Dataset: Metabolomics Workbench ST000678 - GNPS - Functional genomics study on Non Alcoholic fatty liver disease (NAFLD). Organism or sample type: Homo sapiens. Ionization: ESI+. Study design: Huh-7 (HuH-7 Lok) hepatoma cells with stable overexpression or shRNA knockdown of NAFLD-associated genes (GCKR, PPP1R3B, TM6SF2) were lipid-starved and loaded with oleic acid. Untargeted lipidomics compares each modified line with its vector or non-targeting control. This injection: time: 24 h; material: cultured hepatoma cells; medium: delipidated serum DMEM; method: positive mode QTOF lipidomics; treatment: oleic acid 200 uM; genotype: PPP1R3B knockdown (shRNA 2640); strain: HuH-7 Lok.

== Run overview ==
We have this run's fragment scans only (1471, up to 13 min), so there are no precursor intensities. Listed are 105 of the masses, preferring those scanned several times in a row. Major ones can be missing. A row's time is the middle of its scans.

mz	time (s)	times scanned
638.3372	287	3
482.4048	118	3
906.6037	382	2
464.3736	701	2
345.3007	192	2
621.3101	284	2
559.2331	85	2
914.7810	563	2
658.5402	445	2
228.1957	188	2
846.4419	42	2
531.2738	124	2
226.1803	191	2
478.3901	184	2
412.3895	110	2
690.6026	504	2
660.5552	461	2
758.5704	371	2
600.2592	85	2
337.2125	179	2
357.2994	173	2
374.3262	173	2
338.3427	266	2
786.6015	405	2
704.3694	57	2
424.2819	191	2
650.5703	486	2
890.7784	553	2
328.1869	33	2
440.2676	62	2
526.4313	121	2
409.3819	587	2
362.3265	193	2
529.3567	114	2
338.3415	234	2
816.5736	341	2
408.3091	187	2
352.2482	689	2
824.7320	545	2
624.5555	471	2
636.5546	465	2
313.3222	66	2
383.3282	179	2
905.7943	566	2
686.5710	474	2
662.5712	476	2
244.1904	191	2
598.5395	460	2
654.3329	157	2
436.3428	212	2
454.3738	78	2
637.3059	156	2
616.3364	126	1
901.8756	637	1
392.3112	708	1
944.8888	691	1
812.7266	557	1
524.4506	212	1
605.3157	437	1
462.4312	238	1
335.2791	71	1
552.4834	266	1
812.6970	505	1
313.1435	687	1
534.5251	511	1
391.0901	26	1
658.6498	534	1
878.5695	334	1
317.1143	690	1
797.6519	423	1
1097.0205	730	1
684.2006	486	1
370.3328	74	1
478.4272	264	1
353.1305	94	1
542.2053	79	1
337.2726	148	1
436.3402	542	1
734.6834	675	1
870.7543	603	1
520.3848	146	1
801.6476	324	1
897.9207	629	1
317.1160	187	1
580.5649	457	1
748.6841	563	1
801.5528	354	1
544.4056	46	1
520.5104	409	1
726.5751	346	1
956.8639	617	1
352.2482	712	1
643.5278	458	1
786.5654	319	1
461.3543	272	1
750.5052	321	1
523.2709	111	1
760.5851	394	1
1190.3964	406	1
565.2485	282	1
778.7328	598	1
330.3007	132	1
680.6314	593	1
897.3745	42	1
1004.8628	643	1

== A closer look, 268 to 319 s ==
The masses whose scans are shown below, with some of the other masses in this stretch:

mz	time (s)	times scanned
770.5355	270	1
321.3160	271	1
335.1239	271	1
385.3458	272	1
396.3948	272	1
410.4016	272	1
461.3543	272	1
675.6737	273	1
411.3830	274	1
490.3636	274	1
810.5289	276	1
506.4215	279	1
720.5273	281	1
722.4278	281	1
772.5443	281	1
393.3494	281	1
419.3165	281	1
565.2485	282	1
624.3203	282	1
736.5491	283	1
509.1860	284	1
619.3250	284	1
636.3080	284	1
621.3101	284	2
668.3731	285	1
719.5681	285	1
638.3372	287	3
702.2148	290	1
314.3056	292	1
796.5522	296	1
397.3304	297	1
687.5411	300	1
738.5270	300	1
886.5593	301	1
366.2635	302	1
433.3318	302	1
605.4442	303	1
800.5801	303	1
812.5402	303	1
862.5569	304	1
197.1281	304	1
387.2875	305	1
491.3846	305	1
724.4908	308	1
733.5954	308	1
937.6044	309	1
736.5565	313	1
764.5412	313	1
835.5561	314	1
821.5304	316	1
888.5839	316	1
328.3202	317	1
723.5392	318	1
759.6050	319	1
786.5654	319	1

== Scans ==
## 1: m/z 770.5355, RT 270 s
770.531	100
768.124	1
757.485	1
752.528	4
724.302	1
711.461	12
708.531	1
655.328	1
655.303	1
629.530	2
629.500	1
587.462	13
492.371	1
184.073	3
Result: Losses from the precursor: H2O to 752.528, C3H9N to 711.461.

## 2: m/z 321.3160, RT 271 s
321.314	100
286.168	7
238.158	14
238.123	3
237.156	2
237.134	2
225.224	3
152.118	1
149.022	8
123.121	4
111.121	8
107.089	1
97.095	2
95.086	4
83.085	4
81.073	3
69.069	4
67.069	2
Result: Ion formula probably C22H41O+. A better scan would help confirm this.

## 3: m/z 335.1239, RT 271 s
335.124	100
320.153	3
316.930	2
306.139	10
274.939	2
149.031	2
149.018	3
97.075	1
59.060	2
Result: The ion is C19H20NaO4+. Another ion of the same compound would help confirm this.

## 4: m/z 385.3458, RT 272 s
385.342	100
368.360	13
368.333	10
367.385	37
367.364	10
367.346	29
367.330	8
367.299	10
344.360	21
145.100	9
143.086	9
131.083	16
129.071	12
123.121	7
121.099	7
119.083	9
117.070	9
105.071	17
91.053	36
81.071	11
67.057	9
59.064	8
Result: Ion formula probably C27H45O+.

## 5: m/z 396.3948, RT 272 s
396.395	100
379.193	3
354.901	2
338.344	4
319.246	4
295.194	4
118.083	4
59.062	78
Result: Ion formula probably C24H50N3O+. Another ion of the same compound would help confirm this.

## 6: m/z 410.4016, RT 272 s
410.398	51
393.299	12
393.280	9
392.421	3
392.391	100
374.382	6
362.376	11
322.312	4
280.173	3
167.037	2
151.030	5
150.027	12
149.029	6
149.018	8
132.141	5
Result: A weak lead: SPB 26:2;O2, C26H51NO2, [M+H]+.
Peak assignments:
362.376 C25H48N+ (CH4O2 lost)
392.391 C26H50NO+ (H2O lost)
410.398 C26H52NO2+ (precursor)

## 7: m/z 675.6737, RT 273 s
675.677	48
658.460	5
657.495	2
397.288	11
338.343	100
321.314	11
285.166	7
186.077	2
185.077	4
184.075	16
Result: The ion is C44H87N2O2+.
Peak assignments:
321.314 C22H41O+
338.343 C22H44NO+
675.677 C44H87N2O2+ (precursor)

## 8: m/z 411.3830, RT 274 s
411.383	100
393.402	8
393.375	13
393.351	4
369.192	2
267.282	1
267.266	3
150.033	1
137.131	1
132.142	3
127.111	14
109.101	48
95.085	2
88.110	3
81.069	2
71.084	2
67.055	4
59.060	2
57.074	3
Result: The ion is C26H51O3+.
Peak assignments:
67.055 C5H7+
81.069 C6H9+
109.101 C8H13+
127.111 C8H15O+
393.375 C26H49O2+ (H2O lost)
411.383 C26H51O3+ (precursor)

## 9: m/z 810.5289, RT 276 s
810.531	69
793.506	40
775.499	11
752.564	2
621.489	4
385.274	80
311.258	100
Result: Ion C44H77NO10P+, likely [M+NH4]+ of C44H73O10P; structure open. Class: Glycerophospholipids.
Peak assignments:
311.258 C19H35O3+
793.506 C44H74O10P+ (NH3 lost)
810.531 C44H77NO10P+ (precursor)

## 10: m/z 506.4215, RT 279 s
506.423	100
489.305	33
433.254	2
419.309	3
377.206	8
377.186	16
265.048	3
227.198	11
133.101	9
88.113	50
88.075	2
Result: By mass alone: 133.101 C10H13+, 88.113 C5H14N+.

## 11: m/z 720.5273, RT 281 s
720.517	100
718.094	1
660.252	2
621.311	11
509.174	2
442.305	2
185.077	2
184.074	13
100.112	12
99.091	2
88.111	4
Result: By mass alone: 100.112 C6H14N+, 99.091 C5H11N2+, 88.111 C5H14N+.

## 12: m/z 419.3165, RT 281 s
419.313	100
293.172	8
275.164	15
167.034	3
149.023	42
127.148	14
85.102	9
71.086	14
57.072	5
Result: [M+H]+ of C26H42O4; probably Diisononyl phthalate, CC(C)CCCCCCOC(=O)c1ccccc1C(=O)OCCCCCCC(C)C or a near isomer.
Peak assignments:
71.086 C5H11+
85.102 C6H13+
127.148 C9H19+
149.023 C8H5O3+
167.034 C8H7O4+
275.164 C17H23O3+
419.313 C26H43O4+ (precursor)

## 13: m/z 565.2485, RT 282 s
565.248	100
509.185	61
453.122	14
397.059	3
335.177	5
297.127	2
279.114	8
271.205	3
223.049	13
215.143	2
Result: Ion formula probably C29H43O7P2+.
Peak assignments:
215.143 C15H19O+
223.049 C4H17O6P2+
271.205 C19H27O+
397.059 C17H19O7P2+
453.122 C21H27O7P2+
509.185 C25H35O7P2+ (C4H8 lost)
565.248 C29H43O7P2+ (precursor)

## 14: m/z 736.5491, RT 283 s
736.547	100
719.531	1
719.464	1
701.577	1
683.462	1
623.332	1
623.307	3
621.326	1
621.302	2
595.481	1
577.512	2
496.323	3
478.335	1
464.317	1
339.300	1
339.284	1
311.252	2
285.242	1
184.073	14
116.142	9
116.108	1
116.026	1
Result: By mass alone: 116.142 C7H18N+, 116.108 C6H14NO+.

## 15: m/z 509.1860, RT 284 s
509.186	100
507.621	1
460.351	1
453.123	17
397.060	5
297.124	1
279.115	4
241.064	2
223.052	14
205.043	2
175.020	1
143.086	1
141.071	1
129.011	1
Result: Likely metal adduct ion.

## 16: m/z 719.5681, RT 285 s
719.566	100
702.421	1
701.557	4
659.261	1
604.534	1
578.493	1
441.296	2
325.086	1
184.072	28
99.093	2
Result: Ion C39H80N2O7P+, likely [M+H]+ of C39H79N2O7P; structure open.
Peak assignments:
184.072 C5H15NO4P+
441.296 C21H46O7P+
701.557 C39H78N2O6P+ (H2O lost)
719.566 C39H80N2O7P+ (precursor)

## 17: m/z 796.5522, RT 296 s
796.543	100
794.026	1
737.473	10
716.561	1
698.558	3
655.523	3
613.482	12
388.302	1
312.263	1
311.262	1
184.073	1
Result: Probably PC 34:2;O, C42H80NO9P, as [M+Na]+.
Peak assignments:
388.302 C28H38N+
655.523 C40H72NaO5+
737.473 C39H71NaO9P+ (C3H9N lost)
796.543 C42H80NNaO9P+ (precursor)

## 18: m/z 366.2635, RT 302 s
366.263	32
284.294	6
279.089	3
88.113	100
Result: Ion formula probably C21H36NO4+. A better scan would help confirm this.

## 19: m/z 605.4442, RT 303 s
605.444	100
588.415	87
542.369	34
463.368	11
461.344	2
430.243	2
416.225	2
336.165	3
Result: Formula candidates: C33H63N2NaO4P+ 0.64; C42H57N2O+ 0.36. If right, neutral C33H63N2O4P, [M+Na]+. Losses from the precursor: NH3 to 588.415.

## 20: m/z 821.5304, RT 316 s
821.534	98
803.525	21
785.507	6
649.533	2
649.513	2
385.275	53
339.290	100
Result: Ion formula probably C46H78O10P+.
Peak assignments:
339.290 C21H39O3+
385.275 C25H37O3+
785.507 C46H74O8P+ (2 H2O lost)
803.525 C46H76O9P+ (H2O lost)
821.534 C46H78O10P+ (precursor)

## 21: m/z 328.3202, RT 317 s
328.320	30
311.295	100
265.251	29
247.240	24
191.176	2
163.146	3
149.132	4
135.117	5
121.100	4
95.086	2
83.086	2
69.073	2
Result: Probably FA 18:1 ethyl ester, C20H38O2, as [M+NH4]+.
Peak assignments:
135.117 C10H15+
247.240 C18H31+
265.251 C18H33O+
311.295 C20H39O2+ (NH3 lost)
328.320 C20H42NO2+ (precursor)

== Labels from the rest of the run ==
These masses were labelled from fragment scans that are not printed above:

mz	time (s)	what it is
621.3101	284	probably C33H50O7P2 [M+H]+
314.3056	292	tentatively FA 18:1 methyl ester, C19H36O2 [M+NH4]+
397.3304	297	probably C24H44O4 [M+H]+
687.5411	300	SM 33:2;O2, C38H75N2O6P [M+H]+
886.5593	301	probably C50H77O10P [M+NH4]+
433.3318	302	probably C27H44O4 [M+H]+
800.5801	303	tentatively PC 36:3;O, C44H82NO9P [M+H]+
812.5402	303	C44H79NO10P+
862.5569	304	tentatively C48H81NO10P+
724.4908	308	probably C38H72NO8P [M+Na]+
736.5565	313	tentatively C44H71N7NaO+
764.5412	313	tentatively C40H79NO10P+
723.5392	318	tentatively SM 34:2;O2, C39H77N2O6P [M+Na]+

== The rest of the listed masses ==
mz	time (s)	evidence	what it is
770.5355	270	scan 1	unlabelled
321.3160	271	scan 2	tentatively C22H41O+
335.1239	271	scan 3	probably C19H20NaO4+
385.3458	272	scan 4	tentatively C27H45O+
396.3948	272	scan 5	tentatively C24H50N3O+
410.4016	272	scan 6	tentatively SPB 26:2;O2, C26H51NO2 [M+H]+
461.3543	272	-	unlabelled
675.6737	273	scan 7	C44H87N2O2+
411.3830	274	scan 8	C26H51O3+
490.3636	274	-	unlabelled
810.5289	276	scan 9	probably C44H73O10P [M+NH4]+
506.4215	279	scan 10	unlabelled
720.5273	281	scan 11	unlabelled
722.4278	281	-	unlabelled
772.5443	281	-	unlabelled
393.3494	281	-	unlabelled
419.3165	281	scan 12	likely Diisononyl phthalate or an isomer, C26H42O4 [M+H]+, usually a lab contaminant
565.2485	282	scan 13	tentatively C29H43O7P2+
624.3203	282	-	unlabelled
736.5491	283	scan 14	unlabelled
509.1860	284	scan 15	probably a metal adduct ion
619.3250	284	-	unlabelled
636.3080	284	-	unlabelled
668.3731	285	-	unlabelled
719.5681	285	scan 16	probably C39H79N2O7P [M+H]+
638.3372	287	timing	probably [M+NH4]+ of the molecule that gives 621.3101 (C33H50O7P2)
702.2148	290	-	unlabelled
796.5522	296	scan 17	likely PC 34:2;O, C42H80NO9P [M+Na]+
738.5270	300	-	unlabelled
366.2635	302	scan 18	tentatively C21H36NO4+
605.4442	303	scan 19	unlabelled
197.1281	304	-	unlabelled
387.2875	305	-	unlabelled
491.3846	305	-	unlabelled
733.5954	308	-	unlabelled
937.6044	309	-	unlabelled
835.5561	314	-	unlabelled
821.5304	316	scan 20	tentatively C46H78O10P+
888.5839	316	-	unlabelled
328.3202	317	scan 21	likely FA 18:1 ethyl ester, C20H38O2 [M+NH4]+
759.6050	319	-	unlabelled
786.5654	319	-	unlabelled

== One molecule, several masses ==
- At 284 s, 2 masses probably come from one molecule, C33H50O7P2: 621.3101 [M+H]+ and 638.3372 [M+NH4]+.